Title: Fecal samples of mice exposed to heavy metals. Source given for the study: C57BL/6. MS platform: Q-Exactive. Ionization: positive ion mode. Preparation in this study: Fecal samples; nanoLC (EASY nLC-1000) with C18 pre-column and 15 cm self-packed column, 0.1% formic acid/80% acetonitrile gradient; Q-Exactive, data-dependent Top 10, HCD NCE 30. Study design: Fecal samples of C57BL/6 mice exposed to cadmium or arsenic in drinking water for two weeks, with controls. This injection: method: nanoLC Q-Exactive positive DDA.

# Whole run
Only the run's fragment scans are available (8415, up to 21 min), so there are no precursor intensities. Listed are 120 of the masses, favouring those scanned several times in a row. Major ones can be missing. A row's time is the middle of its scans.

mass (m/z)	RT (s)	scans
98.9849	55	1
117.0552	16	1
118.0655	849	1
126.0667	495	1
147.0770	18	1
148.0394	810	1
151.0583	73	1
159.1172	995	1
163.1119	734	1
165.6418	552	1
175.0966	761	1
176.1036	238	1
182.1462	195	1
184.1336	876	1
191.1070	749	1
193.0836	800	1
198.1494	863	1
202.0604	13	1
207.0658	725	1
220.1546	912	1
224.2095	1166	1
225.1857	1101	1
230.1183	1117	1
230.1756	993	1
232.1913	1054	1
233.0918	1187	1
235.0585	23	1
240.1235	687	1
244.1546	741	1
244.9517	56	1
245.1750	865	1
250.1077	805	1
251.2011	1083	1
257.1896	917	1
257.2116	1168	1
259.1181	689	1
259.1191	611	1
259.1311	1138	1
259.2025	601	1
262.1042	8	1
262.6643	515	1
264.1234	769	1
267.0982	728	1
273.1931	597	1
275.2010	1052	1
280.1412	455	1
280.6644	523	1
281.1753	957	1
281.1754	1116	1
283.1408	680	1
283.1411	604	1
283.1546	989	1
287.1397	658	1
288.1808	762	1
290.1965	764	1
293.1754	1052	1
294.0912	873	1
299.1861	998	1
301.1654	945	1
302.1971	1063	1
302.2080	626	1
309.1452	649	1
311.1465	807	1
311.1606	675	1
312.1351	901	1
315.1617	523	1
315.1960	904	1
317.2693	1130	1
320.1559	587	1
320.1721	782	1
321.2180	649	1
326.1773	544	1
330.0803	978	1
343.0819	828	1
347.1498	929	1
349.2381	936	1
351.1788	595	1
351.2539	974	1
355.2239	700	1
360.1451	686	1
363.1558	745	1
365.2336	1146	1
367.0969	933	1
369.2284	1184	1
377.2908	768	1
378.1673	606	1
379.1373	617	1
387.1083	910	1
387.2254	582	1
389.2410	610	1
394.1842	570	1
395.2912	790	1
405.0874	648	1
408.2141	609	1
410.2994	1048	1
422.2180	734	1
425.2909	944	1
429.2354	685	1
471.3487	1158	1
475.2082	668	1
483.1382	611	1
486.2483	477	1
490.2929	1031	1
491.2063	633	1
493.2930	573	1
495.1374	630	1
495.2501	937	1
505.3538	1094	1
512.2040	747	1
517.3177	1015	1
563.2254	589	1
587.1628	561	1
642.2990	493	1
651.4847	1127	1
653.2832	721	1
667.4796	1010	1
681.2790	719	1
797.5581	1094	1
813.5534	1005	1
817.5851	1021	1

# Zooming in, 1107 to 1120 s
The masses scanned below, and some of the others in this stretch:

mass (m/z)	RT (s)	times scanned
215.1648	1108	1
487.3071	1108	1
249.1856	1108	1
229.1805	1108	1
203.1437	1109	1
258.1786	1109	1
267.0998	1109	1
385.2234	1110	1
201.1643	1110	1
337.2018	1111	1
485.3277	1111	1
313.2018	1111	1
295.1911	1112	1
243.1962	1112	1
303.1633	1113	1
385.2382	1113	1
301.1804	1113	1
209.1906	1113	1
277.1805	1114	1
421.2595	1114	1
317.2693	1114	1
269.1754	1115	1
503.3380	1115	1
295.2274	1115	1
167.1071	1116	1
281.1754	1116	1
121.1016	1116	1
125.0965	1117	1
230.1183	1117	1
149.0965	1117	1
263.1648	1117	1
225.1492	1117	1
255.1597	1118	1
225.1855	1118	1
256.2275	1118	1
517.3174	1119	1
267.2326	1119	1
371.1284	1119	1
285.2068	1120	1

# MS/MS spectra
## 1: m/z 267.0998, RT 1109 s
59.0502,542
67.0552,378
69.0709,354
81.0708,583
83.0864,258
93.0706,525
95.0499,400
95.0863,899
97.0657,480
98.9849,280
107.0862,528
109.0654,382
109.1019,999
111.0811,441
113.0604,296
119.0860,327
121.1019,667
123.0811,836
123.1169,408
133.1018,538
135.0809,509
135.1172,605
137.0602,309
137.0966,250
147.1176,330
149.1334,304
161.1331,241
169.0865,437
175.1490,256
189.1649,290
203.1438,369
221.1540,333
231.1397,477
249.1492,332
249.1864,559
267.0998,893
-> Tentative formulas, best first: C10H20O6P+, score 0.61. The first would be C10H19O6P as [M+H]+. If C10H20O6P+: fragments: 169.0865 C9H13O3+, 137.0966 C9H13O+, 137.0602 C8H9O2+, 135.1172 C10H15+, 135.0809 C9H11O+, 133.1018 C10H13+, 123.1169 C9H15+, 123.0811 C8H11O+, 121.1019 C9H13+, 119.0860 C9H11+, 113.0604 C6H9O2+, 111.0811 C7H11O+, 109.1019 C8H13+, 109.0654 C7H9O+, 107.0862 C8H11+, 98.9849 H4O4P+, 97.0657 C6H9O+, 95.0863 C7H11+, 95.0499 C6H7O+, 93.0706 C7H9+, 83.0864 C6H11+, 81.0708 C6H9+, 69.0709 C5H9+, 67.0552 C5H7+, 59.0502 C3H7O+.

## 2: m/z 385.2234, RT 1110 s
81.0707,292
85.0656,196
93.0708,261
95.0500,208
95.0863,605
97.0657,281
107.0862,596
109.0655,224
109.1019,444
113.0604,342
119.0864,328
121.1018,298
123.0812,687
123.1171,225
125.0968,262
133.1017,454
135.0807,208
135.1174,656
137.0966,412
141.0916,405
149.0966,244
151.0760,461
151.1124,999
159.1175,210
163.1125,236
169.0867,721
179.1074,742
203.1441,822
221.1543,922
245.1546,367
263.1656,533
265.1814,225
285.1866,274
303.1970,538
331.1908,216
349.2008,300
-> Likely formula C20H32O7 ([M+H]+, ion C20H33O7+).
Peak assignments:
  81.0707 C6H9+
  85.0656 C5H9O+
  93.0708 C7H9+
  95.0500 C6H7O+
  95.0863 C7H11+
  97.0657 C6H9O+
  107.0862 C8H11+
  109.0655 C7H9O+
  109.1019 C8H13+
  113.0604 C6H9O2+
  119.0864 C9H11+
  121.1018 C9H13+
  123.0812 C8H11O+
  123.1171 C9H15+
  125.0968 C8H13O+
  133.1017 C10H13+
  135.0807 C9H11O+
  135.1174 C10H15+
  137.0966 C9H13O+
  141.0916 C8H13O2+
  149.0966 C10H13O+
  151.0760 C9H11O2+
  151.1124 C10H15O+
  159.1175 C12H15+
  163.1125 C11H15O+
  169.0867 C9H13O3+
  179.1074 C11H15O2+
  203.1441 C14H19O+
  221.1543 C14H21O2+
  263.1656 C16H23O3+
  265.1814 C16H25O3+
  285.1866 C19H25O2+
  303.1970 C19H27O3+
  331.1908 C20H27O4+ loss of 3 H2O

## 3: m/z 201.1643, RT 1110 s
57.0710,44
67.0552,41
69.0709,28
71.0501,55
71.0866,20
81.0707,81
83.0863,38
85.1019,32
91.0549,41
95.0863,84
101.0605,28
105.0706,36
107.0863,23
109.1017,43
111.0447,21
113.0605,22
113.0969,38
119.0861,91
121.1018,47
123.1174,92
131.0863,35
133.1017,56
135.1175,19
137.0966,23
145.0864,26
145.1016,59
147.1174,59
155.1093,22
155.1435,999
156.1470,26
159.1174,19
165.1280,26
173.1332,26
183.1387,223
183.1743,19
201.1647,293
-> Tentative composition C15H21+. Much of the strong signal is not assigned to this ion.

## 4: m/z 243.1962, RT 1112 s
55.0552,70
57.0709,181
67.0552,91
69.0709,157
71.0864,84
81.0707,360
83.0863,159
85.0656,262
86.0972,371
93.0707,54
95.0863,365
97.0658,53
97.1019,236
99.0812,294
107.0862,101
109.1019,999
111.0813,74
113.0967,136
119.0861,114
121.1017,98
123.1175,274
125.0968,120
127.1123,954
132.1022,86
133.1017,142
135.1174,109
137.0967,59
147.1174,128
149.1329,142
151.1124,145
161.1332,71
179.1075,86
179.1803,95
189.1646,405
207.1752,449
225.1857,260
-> Precursor loses H2O to 225.1857, 2 H2O to 207.1752, 3 H2O to 189.1646. Low-mass fragments fit 127.1123 C8H15O+, 125.0968 C8H13O+, 123.1175 C9H15+, 113.0967 C7H13O+, 111.0813 C7H11O+, 109.1019 C8H13+, 99.0812 C6H11O+, 97.1019 C7H13+, 97.0658 C6H9O+, 95.0863 C7H11+, 85.0656 C5H9O+, 83.0863 C6H11+, 81.0707 C6H9+, 71.0864 C5H11+, 69.0709 C5H9+, 67.0552 C5H7+, 55.0552 C4H7+.

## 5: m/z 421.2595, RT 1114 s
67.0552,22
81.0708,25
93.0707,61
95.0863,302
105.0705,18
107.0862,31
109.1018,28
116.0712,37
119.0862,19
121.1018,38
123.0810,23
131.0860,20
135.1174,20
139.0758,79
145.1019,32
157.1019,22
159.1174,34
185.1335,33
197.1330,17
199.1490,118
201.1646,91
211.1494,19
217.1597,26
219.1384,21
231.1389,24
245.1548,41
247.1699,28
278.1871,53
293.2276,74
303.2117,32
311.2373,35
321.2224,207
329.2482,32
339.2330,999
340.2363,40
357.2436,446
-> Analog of Digitoxigenin (CC12CCC(O)CC1CCC1C2CCC2(C)C(C3=CC(=O)OC3)CCC12O); mass difference +46.0055, +CH2O2. Ion C24H37O6+, neutral C24H36O6. The link is tentative.
Peak assignments:
  81.0708 C6H9+
  93.0707 C7H9+
  95.0863 C7H11+
  105.0705 C8H9+
  107.0862 C8H11+
  109.1018 C8H13+
  119.0862 C9H11+
  121.1018 C9H13+
  131.0860 C10H11+
  135.1174 C10H15+
  139.0758 C8H11O2+
  145.1019 C11H13+
  157.1019 C12H13+
  159.1174 C12H15+
  185.1335 C14H17+
  197.1330 C15H17+
  199.1490 C15H19+
  201.1646 C15H21+
  219.1384 C14H19O2+
  231.1389 C15H19O2+
  245.1548 C16H21O2+
  247.1699 C16H23O2+
  293.2276 C22H29+
  321.2224 C23H29O+
  339.2330 C23H31O2+
  357.2436 C23H33O3+ loss of CH2O2 + H2O

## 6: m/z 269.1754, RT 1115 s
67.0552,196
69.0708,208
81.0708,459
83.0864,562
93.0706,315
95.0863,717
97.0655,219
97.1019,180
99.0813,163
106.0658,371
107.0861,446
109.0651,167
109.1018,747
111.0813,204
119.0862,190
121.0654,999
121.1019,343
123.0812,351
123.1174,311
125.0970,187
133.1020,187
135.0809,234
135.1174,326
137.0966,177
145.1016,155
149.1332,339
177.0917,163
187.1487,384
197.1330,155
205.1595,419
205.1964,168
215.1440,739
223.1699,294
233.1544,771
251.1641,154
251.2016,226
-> Ion formula C15H25O4+; adduct and structure open.
Peak assignments:
  67.0552 C5H7+
  69.0708 C5H9+
  81.0708 C6H9+
  83.0864 C6H11+
  93.0706 C7H9+
  95.0863 C7H11+
  97.0655 C6H9O+
  97.1019 C7H13+
  99.0813 C6H11O+
  107.0861 C8H11+
  109.0651 C7H9O+
  109.1018 C8H13+
  111.0813 C7H11O+
  119.0862 C9H11+
  121.0654 C8H9O+
  121.1019 C9H13+
  123.0812 C8H11O+
  123.1174 C9H15+
  125.0970 C8H13O+
  133.1020 C10H13+
  135.0809 C9H11O+
  135.1174 C10H15+
  137.0966 C9H13O+
  145.1016 C11H13+
  149.1332 C11H17+
  187.1487 C14H19+
  197.1330 C15H17+
  205.1595 C14H21O+ loss of CH2O2 + H2O
  215.1440 C15H19O+ loss of 3 H2O
  223.1699 C14H23O2+ loss of CH2O2
  233.1544 C15H21O2+ loss of 2 H2O

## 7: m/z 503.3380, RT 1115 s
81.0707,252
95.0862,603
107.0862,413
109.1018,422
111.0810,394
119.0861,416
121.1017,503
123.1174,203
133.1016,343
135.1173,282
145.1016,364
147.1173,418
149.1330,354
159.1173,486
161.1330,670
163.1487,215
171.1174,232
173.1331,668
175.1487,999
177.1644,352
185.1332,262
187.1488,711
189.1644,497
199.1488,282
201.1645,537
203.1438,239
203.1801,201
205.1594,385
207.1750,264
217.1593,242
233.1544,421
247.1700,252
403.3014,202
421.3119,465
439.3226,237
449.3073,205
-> [M+H]+ of C30H46O6. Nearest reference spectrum ilexgeninA, CC1CCC2(C(=O)O)CCC3(C)C(=CCC4C5(C)CCC(O)C(C)(C(=O)O)C5CCC43C)C2C1(C)O; the fit is partial, so an isomer is as likely.
Peak assignments:
  81.0707 C6H9+
  95.0862 C7H11+
  107.0862 C8H11+
  109.1018 C8H13+
  119.0861 C9H11+
  121.1017 C9H13+
  133.1016 C10H13+
  135.1173 C10H15+
  145.1016 C11H13+
  147.1173 C11H15+
  149.1330 C11H17+
  159.1173 C12H15+
  161.1330 C12H17+
  163.1487 C12H19+
  171.1174 C13H15+
  173.1331 C13H17+
  175.1487 C13H19+
  177.1644 C13H21+
  185.1332 C14H17+
  187.1488 C14H19+
  189.1644 C14H21+
  199.1488 C15H19+
  201.1645 C15H21+
  247.1700 C16H23O2+
  421.3119 C29H41O2+
  439.3226 C29H43O3+ loss of CH2O2 + H2O

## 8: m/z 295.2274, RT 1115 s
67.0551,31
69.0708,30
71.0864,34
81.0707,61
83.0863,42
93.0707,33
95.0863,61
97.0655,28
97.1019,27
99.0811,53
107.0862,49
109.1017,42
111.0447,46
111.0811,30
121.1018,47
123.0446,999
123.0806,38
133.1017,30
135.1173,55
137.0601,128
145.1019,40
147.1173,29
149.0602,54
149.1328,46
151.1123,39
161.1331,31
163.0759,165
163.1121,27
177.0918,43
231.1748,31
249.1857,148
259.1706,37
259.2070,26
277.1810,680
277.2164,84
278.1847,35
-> Ion formula C18H31O3+; adduct and structure open.
Peak assignments:
  81.0707 C6H9+
  83.0863 C6H11+
  95.0863 C7H11+
  99.0811 C6H11O+
  107.0862 C8H11+
  109.1017 C8H13+
  111.0447 C6H7O2+
  121.1018 C9H13+
  123.0446 C7H7O2+
  135.1173 C10H15+
  137.0601 C8H9O2+
  145.1019 C11H13+
  149.0602 C9H9O2+
  149.1328 C11H17+
  249.1857 C16H25O2+ loss of C2H6O

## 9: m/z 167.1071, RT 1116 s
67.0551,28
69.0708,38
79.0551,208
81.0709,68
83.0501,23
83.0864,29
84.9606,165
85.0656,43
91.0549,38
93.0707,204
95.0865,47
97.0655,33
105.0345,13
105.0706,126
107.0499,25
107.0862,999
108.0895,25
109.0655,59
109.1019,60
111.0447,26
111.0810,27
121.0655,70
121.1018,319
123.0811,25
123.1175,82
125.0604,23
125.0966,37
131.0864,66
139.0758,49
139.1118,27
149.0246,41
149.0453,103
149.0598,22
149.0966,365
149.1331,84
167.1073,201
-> Ion formula C10H15O2+; adduct and structure open.
Peak assignments:
  79.0551 C6H7+ loss of C4H8O2
  81.0709 C6H9+ loss of C4H6O2
  85.0656 C5H9O+ loss of C5H6O
  93.0707 C7H9+ loss of C3H6O2
  95.0865 C7H11+ loss of C3H4O2
  105.0706 C8H9+ loss of C2H6O2
  107.0862 C8H11+ loss of C2H4O2
  109.0655 C7H9O+ loss of C3H6O
  109.1019 C8H13+ loss of C2H2O2
  121.0655 C8H9O+ loss of C2H6O
  121.1018 C9H13+ loss of CH2O2
  123.1175 C9H15+ loss of CO2
  131.0864 C10H11+ loss of 2 H2O
  139.0758 C8H11O2+ loss of C2H4
  149.0966 C10H13O+ loss of H2O
  167.1073 C10H15O2+ (precursor)

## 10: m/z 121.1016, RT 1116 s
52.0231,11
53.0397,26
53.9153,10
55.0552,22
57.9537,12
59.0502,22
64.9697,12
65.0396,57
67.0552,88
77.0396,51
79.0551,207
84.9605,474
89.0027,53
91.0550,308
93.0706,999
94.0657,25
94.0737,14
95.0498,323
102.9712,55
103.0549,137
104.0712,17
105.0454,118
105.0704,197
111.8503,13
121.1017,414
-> Ion formula C9H13+; adduct and structure open.
Peak assignments:
  65.0396 C5H5+ loss of C4H8
  67.0552 C5H7+ loss of C4H6
  77.0396 C6H5+ loss of C3H8
  79.0551 C6H7+ loss of C3H6
  91.0550 C7H7+ loss of C2H6
  93.0706 C7H9+ loss of C2H4
  105.0704 C8H9+ loss of CH4
  121.1017 C9H13+ (precursor)
Candidates for C9H14O [M+H-H2O]+, with the chance of each:
  2-methylocta-3,5,7-trien-2-ol, C=CC=CC=CC(C)(C)O, p=0.13
  nona-3,5,7-trien-2-ol, CC=CC=CC=CC(C)O, p=0.09
  2,6-dimethylhept-5-en-3-yn-2-ol, CC(C)=CC#CC(C)(C)O, p=0.04
  not listed, p=0.74

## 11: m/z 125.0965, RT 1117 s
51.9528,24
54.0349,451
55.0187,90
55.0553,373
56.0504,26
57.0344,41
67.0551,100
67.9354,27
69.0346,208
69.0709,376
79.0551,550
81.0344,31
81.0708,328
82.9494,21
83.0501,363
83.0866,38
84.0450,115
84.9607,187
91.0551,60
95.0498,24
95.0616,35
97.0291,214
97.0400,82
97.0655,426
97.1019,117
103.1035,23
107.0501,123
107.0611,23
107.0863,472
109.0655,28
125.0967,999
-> Ion formula C8H13O+; adduct and structure open.
Peak assignments:
  55.0187 C3H3O+ loss of C5H10
  55.0553 C4H7+ loss of C4H6O
  57.0344 C3H5O+ loss of C5H8
  67.0551 C5H7+ loss of C3H6O
  69.0346 C4H5O+ loss of C4H8
  69.0709 C5H9+ loss of C3H4O
  79.0551 C6H7+ loss of C2H6O
  81.0344 C5H5O+ loss of C3H8
  81.0708 C6H9+ loss of C2H4O
  83.0501 C5H7O+ loss of C3H6
  83.0866 C6H11+ loss of C2H2O
  91.0551 C7H7+
  95.0498 C6H7O+ loss of C2H6
  97.0655 C6H9O+ loss of C2H4
  97.1019 C7H13+ loss of CO
  107.0863 C8H11+ loss of H2O
  109.0655 C7H9O+ loss of CH4
  125.0967 C8H13O+ (precursor)

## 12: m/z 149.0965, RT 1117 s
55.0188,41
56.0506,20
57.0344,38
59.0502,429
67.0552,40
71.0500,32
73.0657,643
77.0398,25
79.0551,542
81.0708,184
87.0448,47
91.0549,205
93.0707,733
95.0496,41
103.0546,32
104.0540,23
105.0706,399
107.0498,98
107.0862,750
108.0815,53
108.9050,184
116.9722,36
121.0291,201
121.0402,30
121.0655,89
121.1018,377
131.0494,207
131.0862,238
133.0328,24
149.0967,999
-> Ion formula C10H13O+; adduct and structure open. Possibly formed in the source.
Peak assignments:
  55.0188 C3H3O+ loss of C7H10
  57.0344 C3H5O+ loss of C7H8
  59.0502 C3H7O+ loss of C7H6
  67.0552 C5H7+ loss of C5H6O
  71.0500 C4H7O+ loss of C6H6
  73.0657 C4H9O+ loss of C6H4
  79.0551 C6H7+ loss of C4H6O
  81.0708 C6H9+ loss of C4H4O
  91.0549 C7H7+ loss of C3H6O
  93.0707 C7H9+ loss of C3H4O
  95.0496 C6H7O+ loss of C4H6
  103.0546 C8H7+ loss of C2H6O
  105.0706 C8H9+ loss of C2H4O
  107.0498 C7H7O+ loss of C3H6
  107.0862 C8H11+ loss of C2H2O
  121.0655 C8H9O+ loss of C2H4
  121.1018 C9H13+ loss of CO
  131.0862 C10H11+ loss of H2O
  149.0967 C10H13O+ (precursor)

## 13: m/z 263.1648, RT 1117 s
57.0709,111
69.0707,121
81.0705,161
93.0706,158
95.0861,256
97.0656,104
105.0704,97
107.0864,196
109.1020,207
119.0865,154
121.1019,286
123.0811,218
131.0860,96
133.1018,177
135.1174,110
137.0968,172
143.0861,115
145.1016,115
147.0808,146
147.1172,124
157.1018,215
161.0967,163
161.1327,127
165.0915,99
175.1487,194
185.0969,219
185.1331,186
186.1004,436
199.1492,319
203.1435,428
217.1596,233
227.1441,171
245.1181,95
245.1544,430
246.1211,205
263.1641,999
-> Ion formula C16H23O3+; adduct and structure open.
Peak assignments:
  57.0709 C4H9+
  69.0707 C5H9+
  81.0705 C6H9+
  93.0706 C7H9+
  95.0861 C7H11+
  97.0656 C6H9O+
  105.0704 C8H9+
  107.0864 C8H11+
  109.1020 C8H13+
  119.0865 C9H11+
  121.1019 C9H13+
  123.0811 C8H11O+
  131.0860 C10H11+
  133.1018 C10H13+
  135.1174 C10H15+
  137.0968 C9H13O+
  143.0861 C11H11+
  145.1016 C11H13+
  147.0808 C10H11O+
  147.1172 C11H15+
  157.1018 C12H13+
  161.0967 C11H13O+
  161.1327 C12H17+
  165.0915 C10H13O2+ loss of C6H10O
  175.1487 C13H19+ loss of C3H4O3
  185.0969 C13H13O+
  185.1331 C14H17+ loss of C2H6O3
  199.1492 C15H19+ loss of CH2O2 + H2O
  203.1435 C14H19O+ loss of C2H4O2
  217.1596 C15H21O+ loss of CH2O2
  227.1441 C16H19O+ loss of 2 H2O
  245.1544 C16H21O2+ loss of H2O
  263.1641 C16H23O3+ (precursor)

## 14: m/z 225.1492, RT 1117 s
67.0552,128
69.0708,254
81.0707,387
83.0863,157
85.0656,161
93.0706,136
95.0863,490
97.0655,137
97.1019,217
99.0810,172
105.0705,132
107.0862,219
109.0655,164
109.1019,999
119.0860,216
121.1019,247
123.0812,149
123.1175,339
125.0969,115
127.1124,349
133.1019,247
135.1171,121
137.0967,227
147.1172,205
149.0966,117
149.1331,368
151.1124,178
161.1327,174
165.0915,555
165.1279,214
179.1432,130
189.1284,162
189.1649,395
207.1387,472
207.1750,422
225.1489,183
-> Likely formula C13H20O3 ([M+H]+, ion C13H21O3+).
Peak assignments:
  67.0552 C5H7+
  69.0708 C5H9+
  81.0707 C6H9+
  83.0863 C6H11+
  85.0656 C5H9O+
  93.0706 C7H9+
  95.0863 C7H11+
  97.0655 C6H9O+
  97.1019 C7H13+
  99.0810 C6H11O+
  105.0705 C8H9+
  107.0862 C8H11+
  109.0655 C7H9O+
  109.1019 C8H13+
  119.0860 C9H11+
  121.1019 C9H13+
  123.0812 C8H11O+
  123.1175 C9H15+
  125.0969 C8H13O+
  127.1124 C8H15O+ loss of C5H6O2
  133.1019 C10H13+ loss of C3H8O3
  135.1171 C10H15+ loss of C3H6O3
  137.0967 C9H13O+ loss of C4H8O2
  147.1172 C11H15+ loss of C2H6O3
  149.0966 C10H13O+ loss of C3H8O2
  149.1331 C11H17+ loss of C2H4O3
  151.1124 C10H15O+ loss of C3H6O2
  161.1327 C12H17+ loss of CH2O2 + H2O
  165.0915 C10H13O2+ loss of C3H8O
  165.1279 C11H17O+ loss of C2H4O2
  179.1432 C12H19O+ loss of CH2O2
  189.1284 C13H17O+ loss of 2 H2O
  207.1387 C13H19O2+ loss of H2O
  225.1489 C13H21O3+ (precursor)

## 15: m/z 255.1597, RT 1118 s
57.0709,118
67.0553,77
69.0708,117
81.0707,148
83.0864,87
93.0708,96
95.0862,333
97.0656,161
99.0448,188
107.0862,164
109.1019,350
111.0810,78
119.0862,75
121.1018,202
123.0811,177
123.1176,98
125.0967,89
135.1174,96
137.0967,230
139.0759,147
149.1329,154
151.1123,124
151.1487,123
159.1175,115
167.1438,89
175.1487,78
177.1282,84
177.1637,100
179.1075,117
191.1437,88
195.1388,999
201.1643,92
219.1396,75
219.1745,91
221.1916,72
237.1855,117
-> Ion formula C14H23O4+; adduct and structure open.
Peak assignments:
  57.0709 C4H9+
  67.0553 C5H7+
  69.0708 C5H9+
  81.0707 C6H9+
  83.0864 C6H11+
  93.0708 C7H9+
  95.0862 C7H11+
  97.0656 C6H9O+
  99.0448 C5H7O2+
  107.0862 C8H11+
  109.1019 C8H13+
  111.0810 C7H11O+
  119.0862 C9H11+
  121.1018 C9H13+
  123.0811 C8H11O+
  123.1176 C9H15+
  125.0967 C8H13O+
  135.1174 C10H15+
  137.0967 C9H13O+
  139.0759 C8H11O2+
  149.1329 C11H17+
  151.1123 C10H15O+
  151.1487 C11H19+
  159.1175 C12H15+
  167.1438 C11H19O+ loss of C3H4O3
  175.1487 C13H19+ loss of CH4O4
  177.1282 C12H17O+ loss of C2H6O3
  179.1075 C11H15O2+ loss of C3H8O2
  191.1437 C13H19O+ loss of CH2O2 + H2O
  195.1388 C12H19O2+ loss of C2H4O2
  219.1396 C14H19O2+ loss of 2 H2O

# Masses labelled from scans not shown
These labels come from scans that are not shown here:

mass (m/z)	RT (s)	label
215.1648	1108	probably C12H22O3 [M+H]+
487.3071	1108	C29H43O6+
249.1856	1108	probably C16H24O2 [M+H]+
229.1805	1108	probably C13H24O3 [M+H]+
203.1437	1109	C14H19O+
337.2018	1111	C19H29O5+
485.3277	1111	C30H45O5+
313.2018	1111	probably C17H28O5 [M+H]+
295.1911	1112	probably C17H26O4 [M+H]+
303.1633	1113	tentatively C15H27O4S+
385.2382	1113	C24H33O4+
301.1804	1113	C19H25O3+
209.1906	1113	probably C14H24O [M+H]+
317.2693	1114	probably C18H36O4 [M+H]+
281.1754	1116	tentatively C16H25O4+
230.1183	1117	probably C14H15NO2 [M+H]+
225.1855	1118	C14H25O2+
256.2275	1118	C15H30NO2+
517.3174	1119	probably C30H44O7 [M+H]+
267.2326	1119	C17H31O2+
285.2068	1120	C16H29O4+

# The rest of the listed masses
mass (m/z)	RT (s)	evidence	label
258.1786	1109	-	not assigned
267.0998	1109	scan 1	not assigned
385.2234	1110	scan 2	probably C20H32O7 [M+H]+
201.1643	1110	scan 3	tentatively C15H21+ (the spectrum may be mixed)
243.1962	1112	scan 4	not assigned
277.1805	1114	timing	probably [M+H-2H2O]+ of the molecule that gives 313.2018 (C17H28O5)
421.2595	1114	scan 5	C24H37O6+
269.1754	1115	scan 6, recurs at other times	C15H25O4+ (perhaps background, or a peak's tail)
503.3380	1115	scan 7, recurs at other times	tentatively ilexgeninA or an isomer, C30H46O6 [M+H]+ (perhaps background, or a peak's tail)
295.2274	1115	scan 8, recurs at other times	C18H31O3+ (perhaps background, or a peak's tail)
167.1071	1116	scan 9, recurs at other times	C10H15O2+ (perhaps background, or a peak's tail)
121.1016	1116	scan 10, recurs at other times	C9H13+ (perhaps background, or a peak's tail)
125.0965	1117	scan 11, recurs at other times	C8H13O+ (perhaps background, or a peak's tail)
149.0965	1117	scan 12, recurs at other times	C10H13O+ (perhaps background, or a peak's tail)
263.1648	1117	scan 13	C16H23O3+
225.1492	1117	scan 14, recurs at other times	probably C13H20O3 [M+H]+ (perhaps background, or a peak's tail)
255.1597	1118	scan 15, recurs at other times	C14H23O4+ (perhaps background, or a peak's tail)
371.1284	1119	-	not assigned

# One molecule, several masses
- At 1111 s, 2 masses probably come from one molecule, C17H28O5: 313.2018 [M+H]+ and 277.1805 [M+H-2H2O]+.